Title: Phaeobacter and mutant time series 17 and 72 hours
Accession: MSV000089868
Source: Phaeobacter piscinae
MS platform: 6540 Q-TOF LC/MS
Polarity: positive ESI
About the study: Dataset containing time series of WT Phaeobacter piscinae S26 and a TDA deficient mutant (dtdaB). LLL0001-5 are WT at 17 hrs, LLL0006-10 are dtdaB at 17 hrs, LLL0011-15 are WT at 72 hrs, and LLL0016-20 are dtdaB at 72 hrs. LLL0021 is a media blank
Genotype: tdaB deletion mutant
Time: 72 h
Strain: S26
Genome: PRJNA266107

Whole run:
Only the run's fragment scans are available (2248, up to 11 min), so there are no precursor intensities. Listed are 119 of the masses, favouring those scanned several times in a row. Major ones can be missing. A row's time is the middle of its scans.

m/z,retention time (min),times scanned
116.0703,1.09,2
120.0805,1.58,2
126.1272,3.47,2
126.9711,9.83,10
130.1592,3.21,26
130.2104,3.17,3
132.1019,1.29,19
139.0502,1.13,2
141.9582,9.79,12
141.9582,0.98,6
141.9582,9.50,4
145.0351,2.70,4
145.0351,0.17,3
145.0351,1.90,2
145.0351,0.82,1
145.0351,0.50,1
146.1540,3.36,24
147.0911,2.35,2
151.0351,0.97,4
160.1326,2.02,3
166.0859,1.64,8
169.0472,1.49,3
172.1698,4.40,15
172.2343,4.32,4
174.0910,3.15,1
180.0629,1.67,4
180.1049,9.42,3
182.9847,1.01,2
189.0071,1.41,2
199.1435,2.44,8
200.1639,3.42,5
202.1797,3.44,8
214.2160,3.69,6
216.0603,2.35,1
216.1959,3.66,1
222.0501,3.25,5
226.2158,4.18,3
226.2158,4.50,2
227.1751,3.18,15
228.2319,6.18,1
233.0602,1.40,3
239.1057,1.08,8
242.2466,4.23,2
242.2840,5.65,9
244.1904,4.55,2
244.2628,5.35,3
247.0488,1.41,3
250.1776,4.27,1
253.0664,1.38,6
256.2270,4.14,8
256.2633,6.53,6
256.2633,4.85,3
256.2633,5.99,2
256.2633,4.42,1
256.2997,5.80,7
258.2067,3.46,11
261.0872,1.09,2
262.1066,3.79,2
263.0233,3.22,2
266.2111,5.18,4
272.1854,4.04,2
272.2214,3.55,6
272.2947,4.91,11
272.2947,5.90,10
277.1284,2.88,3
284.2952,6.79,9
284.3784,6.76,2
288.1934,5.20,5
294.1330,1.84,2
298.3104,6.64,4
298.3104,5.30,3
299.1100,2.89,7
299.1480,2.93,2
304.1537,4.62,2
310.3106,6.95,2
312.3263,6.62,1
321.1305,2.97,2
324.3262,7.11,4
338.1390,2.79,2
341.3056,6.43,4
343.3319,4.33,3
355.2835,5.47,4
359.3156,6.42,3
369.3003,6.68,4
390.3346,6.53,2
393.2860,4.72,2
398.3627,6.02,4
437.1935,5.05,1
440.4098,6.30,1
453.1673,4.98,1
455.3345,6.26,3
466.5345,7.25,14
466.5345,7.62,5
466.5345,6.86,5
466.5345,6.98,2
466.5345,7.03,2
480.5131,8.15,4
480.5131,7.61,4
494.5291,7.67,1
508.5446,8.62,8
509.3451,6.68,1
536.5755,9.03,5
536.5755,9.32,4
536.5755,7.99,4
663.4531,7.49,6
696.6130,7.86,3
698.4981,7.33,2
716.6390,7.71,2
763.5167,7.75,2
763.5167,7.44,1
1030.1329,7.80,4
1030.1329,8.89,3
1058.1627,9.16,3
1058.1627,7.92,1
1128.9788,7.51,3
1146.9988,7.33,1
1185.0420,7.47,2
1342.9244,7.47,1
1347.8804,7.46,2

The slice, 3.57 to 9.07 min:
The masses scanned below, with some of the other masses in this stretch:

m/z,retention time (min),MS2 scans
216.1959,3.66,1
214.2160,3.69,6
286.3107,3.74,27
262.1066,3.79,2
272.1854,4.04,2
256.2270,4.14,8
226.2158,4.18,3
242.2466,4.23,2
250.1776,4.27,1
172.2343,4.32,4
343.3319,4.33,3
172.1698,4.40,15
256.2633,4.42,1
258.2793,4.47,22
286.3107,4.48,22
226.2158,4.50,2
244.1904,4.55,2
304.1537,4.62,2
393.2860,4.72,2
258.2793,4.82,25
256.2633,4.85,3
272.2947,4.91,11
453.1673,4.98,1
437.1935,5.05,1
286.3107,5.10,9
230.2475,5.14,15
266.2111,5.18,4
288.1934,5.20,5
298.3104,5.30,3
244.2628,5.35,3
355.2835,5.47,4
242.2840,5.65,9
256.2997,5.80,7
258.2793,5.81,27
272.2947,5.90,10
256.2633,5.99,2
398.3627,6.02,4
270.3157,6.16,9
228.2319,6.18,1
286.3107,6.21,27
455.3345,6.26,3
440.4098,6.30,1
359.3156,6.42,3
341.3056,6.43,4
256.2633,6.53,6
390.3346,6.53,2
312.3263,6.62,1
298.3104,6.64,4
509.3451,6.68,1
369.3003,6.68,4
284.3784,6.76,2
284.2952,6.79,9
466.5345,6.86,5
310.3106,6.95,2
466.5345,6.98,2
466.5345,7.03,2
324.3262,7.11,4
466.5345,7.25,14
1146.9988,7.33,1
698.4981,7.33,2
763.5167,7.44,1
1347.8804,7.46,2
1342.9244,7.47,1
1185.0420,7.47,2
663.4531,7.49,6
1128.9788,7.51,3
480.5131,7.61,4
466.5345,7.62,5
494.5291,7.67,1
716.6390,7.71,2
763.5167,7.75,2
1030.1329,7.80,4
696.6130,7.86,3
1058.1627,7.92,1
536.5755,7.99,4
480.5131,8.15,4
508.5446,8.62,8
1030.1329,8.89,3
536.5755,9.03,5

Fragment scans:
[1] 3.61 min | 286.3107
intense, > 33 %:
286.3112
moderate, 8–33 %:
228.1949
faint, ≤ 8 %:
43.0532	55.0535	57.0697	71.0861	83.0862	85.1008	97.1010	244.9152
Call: The ion is C18H40NO+. This scan alone may not settle the call. Confidence 0.91.
Peaks: m/z 43.0532 C3H7+; m/z 55.0535 C4H7+; m/z 57.0697 C4H9+; m/z 71.0861 C5H11+; m/z 83.0862 C6H11+; m/z 85.1008 C6H13+; m/z 97.1010 C7H13+; m/z 286.3112 C18H40NO+ precursor

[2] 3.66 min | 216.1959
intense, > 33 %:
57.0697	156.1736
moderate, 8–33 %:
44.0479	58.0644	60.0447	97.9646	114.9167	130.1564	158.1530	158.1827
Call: C12H26NO2+; most likely C12H25NO2 as [M+H]+. No structure assigned. Confidence 0.90.
Peaks: m/z 57.0697 C4H9+; m/z 58.0644 C3H8N+; m/z 60.0447 C2H6NO+; m/z 156.1736 C10H22N+ loss of C2H4O2; m/z 158.1530 C9H20NO+ loss of C3H6O
Chance of each structure for C12H25NO2 [M+H]+: methyl (2S)-2-(octylamino)propanoate, CCCCCCCCNC(C)C(=O)OC 0.12; 3-(octylamino)butanoic acid, CCCCCCCCNC(C)CC(=O)O 0.04; not listed 0.84

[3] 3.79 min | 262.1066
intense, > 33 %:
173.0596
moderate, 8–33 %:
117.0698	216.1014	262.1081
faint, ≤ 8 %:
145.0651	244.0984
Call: C14H16NO4+; most likely C14H15NO4 as [M+H]+. No structure assigned. Confidence 0.99.
Peaks: m/z 117.0698 C9H9+; m/z 145.0651 C10H9O+; m/z 173.0596 C11H9O2+ loss of C3H7NO2; m/z 216.1014 C13H14NO2+ loss of CH2O2; m/z 262.1081 C14H16NO4+ precursor
Chance of each structure for C14H15NO4 [M+H]+: Cc1cc2cc(C(=O)NC(C)C(=O)O)oc2cc1C 0.13; Cc1c(C(=O)NC(C)C(=O)O)oc2c(C)cccc12 0.08; not listed 0.79

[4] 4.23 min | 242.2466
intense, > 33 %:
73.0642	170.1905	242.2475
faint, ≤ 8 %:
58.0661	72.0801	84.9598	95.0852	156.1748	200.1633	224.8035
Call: The ion is C15H32NO+. Confidence 0.98.
Peaks: m/z 72.0801 C4H10N+; m/z 73.0642 C4H9O+; m/z 95.0852 C7H11+; m/z 156.1748 C10H22N+ loss of C5H10O; m/z 170.1905 C11H24N+ loss of C4H8O; m/z 242.2475 C15H32NO+ precursor

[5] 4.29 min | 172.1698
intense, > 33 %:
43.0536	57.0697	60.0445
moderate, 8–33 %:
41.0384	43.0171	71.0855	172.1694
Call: Level 3: related to the [M+H]+ ion of N-Octyl-2-pyrrolidone, CCCCCCCCN1CCCC1=O, with -C2H2 (-26.0157 Da). 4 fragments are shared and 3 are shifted. Ion C10H22NO+, neutral C10H21NO. Most simply C2H2 fewer, position undetermined. The link is tentative.
Peaks: m/z 41.0384 C3H5+; m/z 43.0171 C2H3O+; m/z 43.0536 C3H7+; m/z 57.0697 C4H9+; m/z 60.0445 C2H6NO+; m/z 172.1694 C10H22NO+ precursor

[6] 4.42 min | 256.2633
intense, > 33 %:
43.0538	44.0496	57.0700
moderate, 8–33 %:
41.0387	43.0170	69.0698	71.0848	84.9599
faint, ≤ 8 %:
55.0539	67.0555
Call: C16H34NO+; most likely C16H33NO as [M+H]+. No structure assigned. Confidence 0.94.
Peaks: m/z 41.0387 C3H5+; m/z 43.0170 C2H3O+; m/z 43.0538 C3H7+; m/z 44.0496 C2H6N+; m/z 55.0539 C4H7+; m/z 57.0700 C4H9+; m/z 69.0698 C5H9+; m/z 71.0848 C5H11+

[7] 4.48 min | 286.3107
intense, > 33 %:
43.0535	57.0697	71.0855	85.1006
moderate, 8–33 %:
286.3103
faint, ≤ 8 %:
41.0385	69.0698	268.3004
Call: The ion is C18H40NO+. Confidence 0.99.
Peaks: m/z 41.0385 C3H5+; m/z 43.0535 C3H7+; m/z 57.0697 C4H9+; m/z 69.0698 C5H9+; m/z 71.0855 C5H11+; m/z 85.1006 C6H13+; m/z 286.3103 C18H40NO+ precursor

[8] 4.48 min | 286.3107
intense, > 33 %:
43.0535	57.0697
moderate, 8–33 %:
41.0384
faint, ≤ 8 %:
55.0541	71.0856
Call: The ion is C18H40NO+. Confidence 0.93.
Peaks: m/z 41.0384 C3H5+; m/z 43.0535 C3H7+; m/z 55.0541 C4H7+; m/z 57.0697 C4H9+; m/z 71.0856 C5H11+

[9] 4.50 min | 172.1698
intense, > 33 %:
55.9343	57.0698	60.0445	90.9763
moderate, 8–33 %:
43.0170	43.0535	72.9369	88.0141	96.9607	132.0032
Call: C10H22NO+; most likely C10H21NO as [M+H]+. No structure assigned. Confidence 0.96.
Peaks: m/z 43.0170 C2H3O+; m/z 43.0535 C3H7+; m/z 57.0698 C4H9+; m/z 60.0445 C2H6NO+

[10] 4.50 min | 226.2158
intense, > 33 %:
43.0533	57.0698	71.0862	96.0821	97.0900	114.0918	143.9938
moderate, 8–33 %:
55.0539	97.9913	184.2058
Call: The ion is C14H28NO+. Confidence 1.00.
Peaks: m/z 43.0533 C3H7+; m/z 55.0539 C4H7+; m/z 57.0698 C4H9+; m/z 71.0862 C5H11+; m/z 114.0918 C6H12NO+; m/z 184.2058 C12H26N+ loss of C2H2O

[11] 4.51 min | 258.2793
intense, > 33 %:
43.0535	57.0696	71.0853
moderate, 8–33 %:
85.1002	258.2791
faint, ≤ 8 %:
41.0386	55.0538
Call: The ion is C16H36NO+. Confidence 0.99.
Peaks: m/z 43.0535 C3H7+; m/z 57.0696 C4H9+; m/z 71.0853 C5H11+; m/z 85.1002 C6H13+; m/z 258.2791 C16H36NO+ precursor

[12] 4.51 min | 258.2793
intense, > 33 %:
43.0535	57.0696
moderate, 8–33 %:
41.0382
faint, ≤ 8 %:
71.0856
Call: The ion is C16H36NO+. Confidence 0.96.
Peaks: m/z 41.0382 C3H5+; m/z 43.0535 C3H7+; m/z 57.0696 C4H9+

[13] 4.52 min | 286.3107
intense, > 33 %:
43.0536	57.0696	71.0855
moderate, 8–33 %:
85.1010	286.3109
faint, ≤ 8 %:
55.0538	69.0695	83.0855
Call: The ion is C18H40NO+. Confidence 1.00.
Peaks: m/z 43.0536 C3H7+; m/z 55.0538 C4H7+; m/z 57.0696 C4H9+; m/z 71.0855 C5H11+; m/z 83.0855 C6H11+; m/z 85.1010 C6H13+; m/z 286.3109 C18H40NO+ precursor

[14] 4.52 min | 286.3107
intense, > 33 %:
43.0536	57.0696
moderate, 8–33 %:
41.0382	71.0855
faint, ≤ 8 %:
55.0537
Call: The ion is C18H40NO+. Confidence 0.93.
Peaks: m/z 41.0382 C3H5+; m/z 43.0536 C3H7+; m/z 57.0696 C4H9+; m/z 71.0855 C5H11+

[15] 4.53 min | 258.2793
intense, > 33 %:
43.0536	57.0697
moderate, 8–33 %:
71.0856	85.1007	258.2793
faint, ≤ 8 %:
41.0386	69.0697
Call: The ion is C16H36NO+. Confidence 0.99.
Peaks: m/z 43.0536 C3H7+; m/z 57.0697 C4H9+; m/z 71.0856 C5H11+; m/z 85.1007 C6H13+; m/z 258.2793 C16H36NO+ precursor

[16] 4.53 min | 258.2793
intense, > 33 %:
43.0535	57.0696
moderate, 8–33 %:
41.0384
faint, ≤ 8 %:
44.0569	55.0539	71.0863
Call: The ion is C16H36NO+. Confidence 0.96.
Peaks: m/z 41.0384 C3H5+; m/z 43.0535 C3H7+; m/z 55.0539 C4H7+; m/z 57.0696 C4H9+; m/z 71.0863 C5H11+

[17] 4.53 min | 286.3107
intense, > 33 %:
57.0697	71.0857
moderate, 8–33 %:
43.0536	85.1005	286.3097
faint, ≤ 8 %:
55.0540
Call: The ion is C18H40NO+. Confidence 1.00.
Peaks: m/z 43.0536 C3H7+; m/z 57.0697 C4H9+; m/z 71.0857 C5H11+; m/z 85.1005 C6H13+; m/z 286.3097 C18H40NO+ precursor

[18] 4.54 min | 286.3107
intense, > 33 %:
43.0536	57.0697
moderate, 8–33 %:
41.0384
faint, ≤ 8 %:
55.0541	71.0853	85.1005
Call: The ion is C18H40NO+. Confidence 0.93.
Peaks: m/z 41.0384 C3H5+; m/z 43.0536 C3H7+; m/z 55.0541 C4H7+; m/z 57.0697 C4H9+; m/z 71.0853 C5H11+

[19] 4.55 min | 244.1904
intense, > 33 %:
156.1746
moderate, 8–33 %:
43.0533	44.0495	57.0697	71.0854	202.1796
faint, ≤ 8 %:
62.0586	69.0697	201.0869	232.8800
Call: C13H26NO3+; most likely C13H25NO3 as [M+H]+. No structure assigned. Confidence 0.97. Likely class: Carboxylic acids and derivatives.
Peaks: m/z 43.0533 C3H7+; m/z 44.0495 C2H6N+; m/z 57.0697 C4H9+; m/z 71.0854 C5H11+; m/z 156.1746 C10H22N+ loss of C3H4O3; m/z 202.1796 C11H24NO2+ loss of C2H2O
Chance of each structure for C13H25NO3 [M+H]+: CCCCCCCCN(C(C)=O)C(C)C(=O)O (in silico) 0.07; 2-acetamidoundecanoic acid, CCCCCCCCCC(NC(C)=O)C(=O)O 0.06; not listed 0.87

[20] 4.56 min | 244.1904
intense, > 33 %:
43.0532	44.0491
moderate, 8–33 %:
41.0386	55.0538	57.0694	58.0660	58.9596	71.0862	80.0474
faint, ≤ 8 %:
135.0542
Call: C13H26NO3+; most likely C13H25NO3 as [M+H]+. No structure assigned. Confidence 0.94.
Peaks: m/z 41.0386 C3H5+; m/z 43.0532 C3H7+; m/z 44.0491 C2H6N+; m/z 55.0538 C4H7+; m/z 57.0694 C4H9+; m/z 58.0660 C3H8N+; m/z 71.0862 C5H11+

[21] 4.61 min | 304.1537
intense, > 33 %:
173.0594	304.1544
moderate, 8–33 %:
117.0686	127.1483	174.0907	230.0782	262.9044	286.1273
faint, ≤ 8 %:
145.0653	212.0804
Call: C17H22NO4+; most likely C17H21NO4 as [M+H]+. No structure assigned. Confidence 0.90.
Peaks: m/z 117.0686 C9H9+; m/z 145.0653 C10H9O+; m/z 173.0594 C11H9O2+; m/z 174.0907 C11H12NO+; m/z 304.1544 C17H22NO4+ precursor

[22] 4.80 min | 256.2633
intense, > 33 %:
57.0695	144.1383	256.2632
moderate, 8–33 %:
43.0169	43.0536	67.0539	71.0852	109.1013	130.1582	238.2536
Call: C16H34NO+; most likely C16H33NO as [M+H]+. No structure assigned. Confidence 0.97.
Peaks: m/z 43.0169 C2H3O+; m/z 43.0536 C3H7+; m/z 57.0695 C4H9+; m/z 67.0539 C5H7+; m/z 71.0852 C5H11+; m/z 109.1013 C8H13+; m/z 130.1582 C8H20N+; m/z 144.1383 C8H18NO+; m/z 238.2536 C16H32N+ loss of H2O; m/z 256.2632 C16H34NO+ precursor

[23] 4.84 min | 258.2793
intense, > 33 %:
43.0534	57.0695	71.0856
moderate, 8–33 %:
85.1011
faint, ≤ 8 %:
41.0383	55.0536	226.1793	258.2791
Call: The ion is C16H36NO+. Confidence 0.99.
Peaks: m/z 41.0383 C3H5+; m/z 43.0534 C3H7+; m/z 57.0695 C4H9+; m/z 71.0856 C5H11+; m/z 85.1011 C6H13+; m/z 258.2791 C16H36NO+ precursor

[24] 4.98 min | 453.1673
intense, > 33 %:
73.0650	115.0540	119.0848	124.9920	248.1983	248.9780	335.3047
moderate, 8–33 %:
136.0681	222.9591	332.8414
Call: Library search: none. No formula scored well. By mass alone: 119.0848 C9H11+, 115.0540 C9H7+.

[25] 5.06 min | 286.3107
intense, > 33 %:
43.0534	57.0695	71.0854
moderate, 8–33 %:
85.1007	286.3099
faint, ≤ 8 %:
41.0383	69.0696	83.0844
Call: The ion is C18H40NO+. Confidence 1.00.
Peaks: m/z 43.0534 C3H7+; m/z 57.0695 C4H9+; m/z 71.0854 C5H11+; m/z 85.1007 C6H13+; m/z 286.3099 C18H40NO+ precursor

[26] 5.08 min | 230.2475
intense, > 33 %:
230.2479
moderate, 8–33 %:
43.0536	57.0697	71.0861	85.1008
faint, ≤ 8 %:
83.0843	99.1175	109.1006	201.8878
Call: The ion is C14H32NO+. Confidence 1.00.
Peaks: m/z 43.0536 C3H7+; m/z 57.0697 C4H9+; m/z 71.0861 C5H11+; m/z 85.1008 C6H13+; m/z 230.2479 C14H32NO+ precursor

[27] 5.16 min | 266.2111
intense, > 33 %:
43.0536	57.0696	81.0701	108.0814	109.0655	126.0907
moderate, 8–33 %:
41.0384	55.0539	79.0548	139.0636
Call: C16H28NO2+; most likely C16H27NO2 as [M+H]+. No structure assigned. Confidence 0.97.
Peaks: m/z 41.0384 C3H5+; m/z 43.0536 C3H7+; m/z 55.0539 C4H7+; m/z 57.0696 C4H9+; m/z 79.0548 C6H7+; m/z 81.0701 C6H9+; m/z 108.0814 C7H10N+; m/z 109.0655 C7H9O+; m/z 126.0907 C7H12NO+; m/z 139.0636 C7H9NO2+•

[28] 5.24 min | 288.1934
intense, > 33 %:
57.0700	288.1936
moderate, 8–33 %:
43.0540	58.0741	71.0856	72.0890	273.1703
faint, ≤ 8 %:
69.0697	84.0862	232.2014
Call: Comes out with scan 27, and the two masses fit one molecule, C16H27NO2, as [M+H]+ there and [M+Na]+ here. That would make the ion C16H27NNaO2+.
Peaks: m/z 43.0540 C3H7+; m/z 57.0700 C4H9+; m/z 69.0697 C5H9+; m/z 71.0856 C5H11+; m/z 273.1703 C15H24NNaO2+•; m/z 288.1936 C16H27NNaO2+ precursor

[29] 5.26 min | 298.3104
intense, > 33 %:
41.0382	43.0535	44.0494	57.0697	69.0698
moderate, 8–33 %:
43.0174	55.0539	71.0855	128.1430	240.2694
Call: C19H40NO+; most likely C19H39NO as [M+H]+. No structure assigned. Confidence 0.94.
Peaks: m/z 41.0382 C3H5+; m/z 43.0174 C2H3O+; m/z 43.0535 C3H7+; m/z 44.0494 C2H6N+; m/z 55.0539 C4H7+; m/z 57.0697 C4H9+; m/z 69.0698 C5H9+; m/z 71.0855 C5H11+; m/z 128.1430 C8H18N+; m/z 240.2694 C16H34N+ loss of C3H6O

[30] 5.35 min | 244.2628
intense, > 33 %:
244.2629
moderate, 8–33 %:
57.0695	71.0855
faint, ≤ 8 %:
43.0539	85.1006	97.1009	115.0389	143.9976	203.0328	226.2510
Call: The ion is C15H34NO+. Confidence 1.00.
Peaks: m/z 43.0539 C3H7+; m/z 57.0695 C4H9+; m/z 71.0855 C5H11+; m/z 85.1006 C6H13+; m/z 97.1009 C7H13+; m/z 226.2510 C15H32N+ loss of H2O; m/z 244.2629 C15H34NO+ precursor

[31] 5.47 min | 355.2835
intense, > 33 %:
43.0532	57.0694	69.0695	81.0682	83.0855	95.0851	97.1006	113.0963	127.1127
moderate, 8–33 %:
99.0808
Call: C21H39O4+; most likely C21H38O4 as [M+H]+. No structure assigned. Confidence 0.90.
Peaks: m/z 43.0532 C3H7+; m/z 57.0694 C4H9+; m/z 69.0695 C5H9+; m/z 83.0855 C6H11+; m/z 95.0851 C7H11+; m/z 97.1006 C7H13+; m/z 99.0808 C6H11O+; m/z 113.0963 C7H13O+
Chance of each structure for C21H38O4 [M+H]+: methyl 2-acetyloxyoctadec-9-enoate, CCCCCCCCC=CCCCCCCC(OC(C)=O)C(=O)OC 0.05; Plakortide F, CCC=CC(CC)CCCC1(CC)CC(CC)C(CC(=O)OC)OO1 0.04; not listed 0.91

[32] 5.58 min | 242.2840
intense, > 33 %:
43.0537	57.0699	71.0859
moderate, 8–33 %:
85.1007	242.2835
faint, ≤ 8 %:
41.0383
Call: The ion is C16H36N+. Confidence 1.00. Likely class: Organonitrogen compounds.
Peaks: m/z 41.0383 C3H5+; m/z 43.0537 C3H7+; m/z 57.0699 C4H9+; m/z 71.0859 C5H11+; m/z 85.1007 C6H13+; m/z 242.2835 C16H36N+ precursor

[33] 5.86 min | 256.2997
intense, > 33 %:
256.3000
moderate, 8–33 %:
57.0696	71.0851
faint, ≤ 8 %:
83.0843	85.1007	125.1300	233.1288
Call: The ion is C17H38N+. Confidence 1.00.
Peaks: m/z 57.0696 C4H9+; m/z 71.0851 C5H11+; m/z 83.0843 C6H11+; m/z 85.1007 C6H13+; m/z 256.3000 C17H38N+ precursor

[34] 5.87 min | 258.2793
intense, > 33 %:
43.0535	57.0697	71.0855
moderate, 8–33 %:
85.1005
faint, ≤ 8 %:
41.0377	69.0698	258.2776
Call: The ion is C16H36NO+. Confidence 0.99.
Peaks: m/z 43.0535 C3H7+; m/z 57.0697 C4H9+; m/z 71.0855 C5H11+; m/z 85.1005 C6H13+; m/z 258.2776 C16H36NO+ precursor

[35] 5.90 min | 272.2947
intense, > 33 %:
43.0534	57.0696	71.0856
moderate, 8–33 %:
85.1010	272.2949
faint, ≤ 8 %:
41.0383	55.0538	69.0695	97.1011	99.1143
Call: The ion is C17H38NO+. Confidence 1.00.
Peaks: m/z 43.0534 C3H7+; m/z 55.0538 C4H7+; m/z 57.0696 C4H9+; m/z 71.0856 C5H11+; m/z 85.1010 C6H13+; m/z 272.2949 C17H38NO+ precursor

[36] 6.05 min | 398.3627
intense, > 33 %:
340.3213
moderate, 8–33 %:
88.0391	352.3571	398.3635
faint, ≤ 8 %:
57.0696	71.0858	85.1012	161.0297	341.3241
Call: C24H48NO3+; most likely C24H47NO3 as [M+H]+. No structure assigned. Confidence 0.99. Likely class: Carboxylic acids and derivatives.
Peaks: m/z 57.0696 C4H9+; m/z 71.0858 C5H11+; m/z 85.1012 C6H13+; m/z 88.0391 C3H6NO2+; m/z 340.3213 C21H42NO2+ loss of C3H6O; m/z 352.3571 C23H46NO+ loss of CH2O2; m/z 398.3635 C24H48NO3+ precursor

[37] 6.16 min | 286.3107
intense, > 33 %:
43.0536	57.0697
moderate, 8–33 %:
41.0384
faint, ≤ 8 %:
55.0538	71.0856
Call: The ion is C18H40NO+. Confidence 0.93.
Peaks: m/z 41.0384 C3H5+; m/z 43.0536 C3H7+; m/z 57.0697 C4H9+; m/z 71.0856 C5H11+

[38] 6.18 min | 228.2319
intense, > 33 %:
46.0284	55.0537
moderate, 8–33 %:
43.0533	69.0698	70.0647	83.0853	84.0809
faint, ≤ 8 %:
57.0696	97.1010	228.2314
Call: C14H30NO+; most likely C14H29NO as [M+H]+. No structure assigned. Confidence 0.95.
Peaks: m/z 43.0533 C3H7+; m/z 46.0284 CH4NO+; m/z 55.0537 C4H7+; m/z 57.0696 C4H9+; m/z 69.0698 C5H9+; m/z 70.0647 C4H8N+; m/z 83.0853 C6H11+; m/z 84.0809 C5H10N+; m/z 97.1010 C7H13+; m/z 228.2314 C14H30NO+ precursor
Chance of each structure for C14H29NO [M+H]+: N-tetradecylidenehydroxylamine, CCCCCCCCCCCCCC=NO 0.18; N-tridecylmethanimine oxide, C=[N+]([O-])CCCCCCCCCCCCC 0.04; not listed 0.78

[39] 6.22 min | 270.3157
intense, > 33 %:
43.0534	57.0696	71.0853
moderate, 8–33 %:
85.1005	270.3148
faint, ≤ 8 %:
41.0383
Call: The ion is C18H40N+. Confidence 1.00.
Peaks: m/z 43.0534 C3H7+; m/z 57.0696 C4H9+; m/z 71.0853 C5H11+; m/z 85.1005 C6H13+; m/z 270.3148 C18H40N+ precursor

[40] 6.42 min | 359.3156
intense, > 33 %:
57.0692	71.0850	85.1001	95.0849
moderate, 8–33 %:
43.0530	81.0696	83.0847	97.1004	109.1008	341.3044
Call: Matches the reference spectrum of MG 18:0: C21H42O4, ion [M+H]+. The spectrum gives chain length, not branching or attachment site.
Peaks: m/z 57.0692 C4H9+; m/z 71.0850 C5H11+; m/z 81.0696 C6H9+; m/z 83.0847 C6H11+; m/z 85.1001 C6H13+; m/z 95.0849 C7H11+; m/z 97.1004 C7H13+; m/z 109.1008 C8H13+; m/z 341.3044 C21H41O3+ loss of H2O

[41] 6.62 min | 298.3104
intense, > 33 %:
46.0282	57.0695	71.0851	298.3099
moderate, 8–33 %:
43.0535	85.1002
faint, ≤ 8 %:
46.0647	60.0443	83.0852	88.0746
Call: C19H40NO+; most likely C19H39NO as [M+H]+. No structure assigned. Confidence 0.98.
Peaks: m/z 43.0535 C3H7+; m/z 46.0282 CH4NO+; m/z 57.0695 C4H9+; m/z 71.0851 C5H11+; m/z 85.1002 C6H13+; m/z 88.0746 C4H10NO+; m/z 298.3099 C19H40NO+ precursor
Chance of each structure for C19H39NO [M+H]+: N-octadecylformamide, CCCCCCCCCCCCCCCCCCNC=O 0.21; not listed 0.79

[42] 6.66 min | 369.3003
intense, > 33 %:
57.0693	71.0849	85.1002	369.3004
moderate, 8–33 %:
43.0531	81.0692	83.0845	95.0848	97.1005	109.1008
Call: The ion is C22H41O4+. Confidence 0.96.
Peaks: m/z 43.0531 C3H7+; m/z 57.0693 C4H9+; m/z 71.0849 C5H11+; m/z 81.0692 C6H9+; m/z 83.0845 C6H11+; m/z 85.1002 C6H13+; m/z 95.0848 C7H11+; m/z 97.1005 C7H13+; m/z 109.1008 C8H13+; m/z 369.3004 C22H41O4+ precursor
Chance of each structure for C22H40O4 [M+H]+: [(3S)-2-oxooxolan-3-yl] octadecanoate, CCCCCCCCCCCCCCCCCC(=O)OC1CCOC1=O 0.10; not listed 0.90

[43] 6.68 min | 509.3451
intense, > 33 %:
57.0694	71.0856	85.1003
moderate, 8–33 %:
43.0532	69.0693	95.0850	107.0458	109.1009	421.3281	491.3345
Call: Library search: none. Tentative formulas, best first: C27H50NaO7+ 0.36; C28H46N4NaO3+ 0.09. Losses from the precursor: H2O to 491.3345. By mass alone: 109.1009 C8H13+, 95.0850 C7H11+, 85.1003 C6H13+, 71.0856 C5H11+, 69.0693 C5H9+, 57.0694 C4H9+, 43.0532 C3H7+.

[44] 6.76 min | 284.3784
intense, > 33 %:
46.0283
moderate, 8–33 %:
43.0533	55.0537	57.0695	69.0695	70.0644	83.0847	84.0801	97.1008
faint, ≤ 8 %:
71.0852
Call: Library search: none. No formula scored well. By mass alone: 84.0801 C5H10N+, 83.0847 C6H11+, 71.0852 C5H11+, 70.0644 C4H8N+, 69.0695 C5H9+, 57.0695 C4H9+, 55.0537 C4H7+, 43.0533 C3H7+. Often a marker: 84.0801 (lysine or pipecolate immonium), 70.0644 (proline immonium); isomers are possible.

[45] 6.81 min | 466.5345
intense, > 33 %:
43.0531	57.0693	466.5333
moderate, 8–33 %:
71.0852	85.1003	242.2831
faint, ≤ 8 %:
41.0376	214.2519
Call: The ion is C32H68N+. Confidence 1.00.
Peaks: m/z 43.0531 C3H7+; m/z 57.0693 C4H9+; m/z 71.0852 C5H11+; m/z 85.1003 C6H13+; m/z 242.2831 C16H36N+; m/z 466.5333 C32H68N+ precursor

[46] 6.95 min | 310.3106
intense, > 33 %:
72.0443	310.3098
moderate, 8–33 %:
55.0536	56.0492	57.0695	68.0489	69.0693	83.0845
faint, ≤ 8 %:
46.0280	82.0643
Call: C20H40NO+; most likely C20H39NO as [M+H]+. No structure assigned. Confidence 0.93.
Peaks: m/z 46.0280 CH4NO+; m/z 55.0536 C4H7+; m/z 56.0492 C3H6N+; m/z 57.0695 C4H9+; m/z 68.0489 C4H6N+; m/z 69.0693 C5H9+; m/z 72.0443 C3H6NO+; m/z 82.0643 C5H8N+; m/z 83.0845 C6H11+; m/z 310.3098 C20H40NO+ precursor
Chance of each structure for C20H39NO [M+H]+: CCCCCCCCCCCCCCCCCC=CC=NO (in silico) 0.09; CC(=CC=NO)CCCC(C)CCCC(C)CCCC(C)C 0.09; not listed 0.82

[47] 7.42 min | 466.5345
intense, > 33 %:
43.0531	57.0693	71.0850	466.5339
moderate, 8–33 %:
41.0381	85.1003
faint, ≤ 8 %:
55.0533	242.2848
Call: The ion is C32H68N+. Confidence 1.00.
Peaks: m/z 41.0381 C3H5+; m/z 43.0531 C3H7+; m/z 57.0693 C4H9+; m/z 71.0850 C5H11+; m/z 85.1003 C6H13+; m/z 242.2848 C16H36N+; m/z 466.5339 C32H68N+ precursor

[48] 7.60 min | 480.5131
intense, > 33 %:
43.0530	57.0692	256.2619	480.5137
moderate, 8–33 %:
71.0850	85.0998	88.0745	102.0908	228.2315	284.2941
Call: C32H66NO+; most likely C32H65NO as [M+H]+. No structure assigned. Confidence 0.97.
Peaks: m/z 57.0692 C4H9+; m/z 71.0850 C5H11+; m/z 88.0745 C4H10NO+; m/z 102.0908 C5H12NO+; m/z 228.2315 C14H30NO+; m/z 256.2619 C16H34NO+; m/z 284.2941 C18H38NO+; m/z 480.5137 C32H66NO+ precursor

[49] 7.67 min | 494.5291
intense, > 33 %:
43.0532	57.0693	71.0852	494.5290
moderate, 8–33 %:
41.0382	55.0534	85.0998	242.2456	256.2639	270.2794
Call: C33H68NO+; most likely C33H67NO as [M+H]+. No structure assigned. Confidence 0.94.
Peaks: m/z 41.0382 C3H5+; m/z 43.0532 C3H7+; m/z 55.0534 C4H7+; m/z 57.0693 C4H9+; m/z 71.0852 C5H11+; m/z 256.2639 C16H34NO+; m/z 270.2794 C17H36NO+; m/z 494.5290 C33H68NO+ precursor

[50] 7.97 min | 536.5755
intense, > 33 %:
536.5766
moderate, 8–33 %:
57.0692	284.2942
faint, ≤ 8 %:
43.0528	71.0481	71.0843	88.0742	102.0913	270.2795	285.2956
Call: C36H74NO+; most likely C36H73NO as [M+H]+. No structure assigned. Confidence 0.93.
Peaks: m/z 57.0692 C4H9+; m/z 71.0481 C4H7O+; m/z 71.0843 C5H11+; m/z 102.0913 C5H12NO+; m/z 270.2795 C17H36NO+; m/z 284.2942 C18H38NO+; m/z 536.5766 C36H74NO+ precursor
Chance of each structure for C36H73NO [M+H]+: N-octadecyloctadecanamide, CCCCCCCCCCCCCCCCCCNC(=O)CCCCCCCCCCCCCCCCC 0.45; CCCCCCCCCCCCCCCCCCNC(=O)CCCCCCCCCCCCCCC(C)C (in silico) 0.04; not listed 0.51

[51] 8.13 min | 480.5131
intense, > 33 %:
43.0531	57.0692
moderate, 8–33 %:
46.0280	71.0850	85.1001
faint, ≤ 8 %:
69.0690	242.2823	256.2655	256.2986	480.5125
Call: The ion is C32H66NO+. Confidence 0.99.
Peaks: m/z 43.0531 C3H7+; m/z 46.0280 CH4NO+; m/z 57.0692 C4H9+; m/z 69.0690 C5H9+; m/z 71.0850 C5H11+; m/z 85.1001 C6H13+; m/z 242.2823 C16H36N+; m/z 256.2986 C17H38N+; m/z 480.5125 C32H66NO+ precursor

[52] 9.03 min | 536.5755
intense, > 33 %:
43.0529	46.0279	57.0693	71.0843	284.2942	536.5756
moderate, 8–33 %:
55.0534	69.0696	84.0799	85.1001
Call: C36H74NO+; most likely C36H73NO as [M+H]+. No structure assigned. Confidence 0.97.
Peaks: m/z 46.0279 CH4NO+; m/z 55.0534 C4H7+; m/z 57.0693 C4H9+; m/z 69.0696 C5H9+; m/z 71.0843 C5H11+; m/z 84.0799 C5H10N+; m/z 85.1001 C6H13+; m/z 284.2942 C18H38NO+; m/z 536.5756 C36H74NO+ precursor
Chance of each structure for C36H73NO [M+H]+: N-octadecyloctadecanamide, CCCCCCCCCCCCCCCCCCNC(=O)CCCCCCCCCCCCCCCCC 0.34; N-octadecyloctadecan-1-imine oxide, CCCCCCCCCCCCCCCCCC=[N+]([O-])CCCCCCCCCCCCCCCCCC 0.07; 16-methyl-N-(16-methylheptadecyl)heptadecanamide, CC(C)CCCCCCCCCCCCCCCNC(=O)CCCCCCCCCCCCCCC(C)C 0.05; CCCCCCCCCCCCCCCCCCN(C=O)CCCCCCCCCCCCCCCCC (in silico) 0.04; not listed 0.50

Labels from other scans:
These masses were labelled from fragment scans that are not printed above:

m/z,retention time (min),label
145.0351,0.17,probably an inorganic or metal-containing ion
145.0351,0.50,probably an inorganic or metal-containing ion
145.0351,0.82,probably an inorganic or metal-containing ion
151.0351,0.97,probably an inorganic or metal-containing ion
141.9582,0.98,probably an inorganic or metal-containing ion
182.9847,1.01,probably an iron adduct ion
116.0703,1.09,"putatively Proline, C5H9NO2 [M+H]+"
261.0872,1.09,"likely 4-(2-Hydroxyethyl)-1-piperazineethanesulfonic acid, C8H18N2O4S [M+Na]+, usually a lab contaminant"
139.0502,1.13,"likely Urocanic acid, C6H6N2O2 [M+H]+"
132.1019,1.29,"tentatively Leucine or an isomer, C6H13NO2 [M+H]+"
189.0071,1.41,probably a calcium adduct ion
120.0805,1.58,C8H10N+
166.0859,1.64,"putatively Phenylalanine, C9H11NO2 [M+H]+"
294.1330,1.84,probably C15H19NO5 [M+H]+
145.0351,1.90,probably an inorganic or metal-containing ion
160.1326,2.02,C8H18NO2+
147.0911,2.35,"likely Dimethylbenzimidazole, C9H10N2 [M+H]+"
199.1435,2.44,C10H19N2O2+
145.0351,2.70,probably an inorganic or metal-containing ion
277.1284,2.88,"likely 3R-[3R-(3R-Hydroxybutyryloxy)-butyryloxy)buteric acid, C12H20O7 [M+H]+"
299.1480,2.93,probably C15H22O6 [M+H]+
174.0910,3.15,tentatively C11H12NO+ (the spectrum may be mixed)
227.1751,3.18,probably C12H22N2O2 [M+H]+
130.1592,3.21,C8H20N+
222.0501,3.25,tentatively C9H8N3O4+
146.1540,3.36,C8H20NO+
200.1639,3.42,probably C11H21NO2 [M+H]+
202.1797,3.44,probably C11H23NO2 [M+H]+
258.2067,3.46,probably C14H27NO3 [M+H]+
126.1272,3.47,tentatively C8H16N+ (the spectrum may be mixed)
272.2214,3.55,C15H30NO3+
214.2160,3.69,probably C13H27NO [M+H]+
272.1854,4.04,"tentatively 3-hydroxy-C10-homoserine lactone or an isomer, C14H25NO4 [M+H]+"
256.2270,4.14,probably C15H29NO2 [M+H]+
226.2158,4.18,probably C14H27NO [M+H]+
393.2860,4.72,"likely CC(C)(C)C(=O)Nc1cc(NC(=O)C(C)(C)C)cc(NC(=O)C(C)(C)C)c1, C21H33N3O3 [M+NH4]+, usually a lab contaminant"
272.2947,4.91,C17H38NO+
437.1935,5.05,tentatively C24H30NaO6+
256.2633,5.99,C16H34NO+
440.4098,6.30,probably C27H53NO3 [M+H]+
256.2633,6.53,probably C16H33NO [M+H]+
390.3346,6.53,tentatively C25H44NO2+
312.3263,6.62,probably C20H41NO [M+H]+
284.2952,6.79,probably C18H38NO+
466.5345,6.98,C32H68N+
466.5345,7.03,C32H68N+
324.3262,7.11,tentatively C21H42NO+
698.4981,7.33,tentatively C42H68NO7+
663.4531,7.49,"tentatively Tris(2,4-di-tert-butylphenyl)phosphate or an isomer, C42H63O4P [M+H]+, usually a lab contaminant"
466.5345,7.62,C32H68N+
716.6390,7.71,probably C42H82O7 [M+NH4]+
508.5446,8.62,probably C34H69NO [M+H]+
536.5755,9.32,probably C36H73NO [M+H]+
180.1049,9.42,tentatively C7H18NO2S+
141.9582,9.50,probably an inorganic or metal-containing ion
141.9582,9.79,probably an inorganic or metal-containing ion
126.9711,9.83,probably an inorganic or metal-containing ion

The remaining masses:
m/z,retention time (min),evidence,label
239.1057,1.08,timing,"probably [M+H]+ of the molecule that gives 261.0872 (C8H18N2O4S), usually a lab contaminant"
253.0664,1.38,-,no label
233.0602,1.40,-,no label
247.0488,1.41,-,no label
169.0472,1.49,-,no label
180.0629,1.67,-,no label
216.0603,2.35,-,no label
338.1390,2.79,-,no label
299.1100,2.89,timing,probably [M+Na]+ of the molecule that gives 277.1284 (C12H20O7)
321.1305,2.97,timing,probably [M+Na]+ of the molecule that gives 299.1480 (C15H22O6)
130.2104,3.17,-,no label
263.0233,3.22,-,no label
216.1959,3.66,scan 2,probably C12H25NO2 [M+H]+
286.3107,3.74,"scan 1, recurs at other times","probably C18H40NO+ (perhaps background, or a peak's tail)"
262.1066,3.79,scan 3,probably C14H15NO4 [M+H]+
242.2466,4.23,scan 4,C15H32NO+
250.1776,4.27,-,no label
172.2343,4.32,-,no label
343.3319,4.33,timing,probably [2M+H]+ of the molecule that gives 172.1698 (C10H21NO)
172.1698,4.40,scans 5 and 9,probably C10H21NO [M+H]+
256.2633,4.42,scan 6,probably C16H33NO [M+H]+
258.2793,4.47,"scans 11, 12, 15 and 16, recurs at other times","C16H36NO+ (perhaps background, or a peak's tail)"
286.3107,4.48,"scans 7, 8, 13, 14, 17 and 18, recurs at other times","C18H40NO+ (perhaps background, or a peak's tail)"
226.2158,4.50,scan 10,C14H28NO+
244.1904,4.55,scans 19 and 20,probably C13H25NO3 [M+H]+
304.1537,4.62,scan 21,probably C17H21NO4 [M+H]+
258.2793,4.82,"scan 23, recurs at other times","C16H36NO+ (perhaps background, or a peak's tail)"
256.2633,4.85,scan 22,probably C16H33NO [M+H]+
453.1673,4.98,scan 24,no label
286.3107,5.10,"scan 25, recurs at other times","C18H40NO+ (perhaps background, or a peak's tail)"
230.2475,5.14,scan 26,C14H32NO+
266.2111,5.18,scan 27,probably C16H27NO2 [M+H]+
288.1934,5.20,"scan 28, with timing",probably [M+Na]+ of the molecule that gives 266.2111 (C16H27NO2)
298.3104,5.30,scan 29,probably C19H39NO [M+H]+
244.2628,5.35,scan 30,C15H34NO+
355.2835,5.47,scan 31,probably C21H38O4 [M+H]+
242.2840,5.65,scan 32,C16H36N+
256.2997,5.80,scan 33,C17H38N+
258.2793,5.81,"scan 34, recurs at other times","C16H36NO+ (perhaps background, or a peak's tail)"
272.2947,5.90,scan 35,C17H38NO+
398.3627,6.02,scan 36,probably C24H47NO3 [M+H]+
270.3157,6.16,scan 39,C18H40N+
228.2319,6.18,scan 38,probably C14H29NO [M+H]+
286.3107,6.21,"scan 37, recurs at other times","C18H40NO+ (perhaps background, or a peak's tail)"
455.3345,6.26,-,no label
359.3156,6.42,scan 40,"putatively MG 18:0, C21H42O4 [M+H]+"
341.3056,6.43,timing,probably [M+H-H2O]+ of the molecule that gives 359.3156 (putatively MG 18:0)
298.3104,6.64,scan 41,probably C19H39NO [M+H]+
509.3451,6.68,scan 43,no label
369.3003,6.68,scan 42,C22H41O4+
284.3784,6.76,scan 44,no label
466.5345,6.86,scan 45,C32H68N+
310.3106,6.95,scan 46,probably C20H39NO [M+H]+
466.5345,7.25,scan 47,C32H68N+
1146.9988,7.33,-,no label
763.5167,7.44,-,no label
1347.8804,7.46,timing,"probably [2M+Na]+ of the molecule that gives 663.4531 (tentatively Tris(2,4-di-tert-butylphenyl)phosphate or an isomer), usually a lab contaminant"
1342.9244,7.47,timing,"probably [2M+NH4]+ of the molecule that gives 663.4531 (tentatively Tris(2,4-di-tert-butylphenyl)phosphate or an isomer), usually a lab contaminant"
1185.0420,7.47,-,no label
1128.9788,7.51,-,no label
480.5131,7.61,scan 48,probably C32H65NO [M+H]+
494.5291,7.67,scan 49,probably C33H67NO [M+H]+
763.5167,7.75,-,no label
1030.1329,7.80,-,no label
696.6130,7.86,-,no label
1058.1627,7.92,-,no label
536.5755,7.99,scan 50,probably C36H73NO [M+H]+
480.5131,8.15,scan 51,C32H66NO+
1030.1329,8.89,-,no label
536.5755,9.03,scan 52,probably C36H73NO [M+H]+
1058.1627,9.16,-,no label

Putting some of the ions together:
- At 1.09 min, 2 masses probably come from one molecule, likely 4-(2-Hydroxyethyl)-1-piperazineethanesulfonic acid (C8H18N2O4S), usually a lab contaminant: 261.0872 [M+Na]+ and 239.1057 [M+H]+.
- At 2.88 min, 2 masses probably come from one molecule, likely 3R-[3R-(3R-Hydroxybutyryloxy)-butyryloxy)buteric acid (C12H20O7): 277.1284 [M+H]+ and 299.1100 [M+Na]+.
- At 2.93 min, 2 masses probably come from one molecule, C15H22O6: 299.1480 [M+H]+ and 321.1305 [M+Na]+.
- At 4.40 min, 2 masses probably come from one molecule, C10H21NO: 172.1698 [M+H]+ and 343.3319 [2M+H]+.
- At 5.18 min, 2 masses probably come from one molecule, C16H27NO2: 266.2111 [M+H]+ and 288.1934 [M+Na]+.
- At 6.42 min, 2 masses probably come from one molecule, putatively MG 18:0 (C21H42O4): 359.3156 [M+H]+ and 341.3056 [M+H-H2O]+.
- At 7.49 min, 3 masses probably come from one molecule, tentatively Tris(2,4-di-tert-butylphenyl)phosphate or an isomer (C42H63O4P), usually a lab contaminant: 663.4531 [M+H]+, 1347.8804 [2M+Na]+ and 1342.9244 [2M+NH4]+.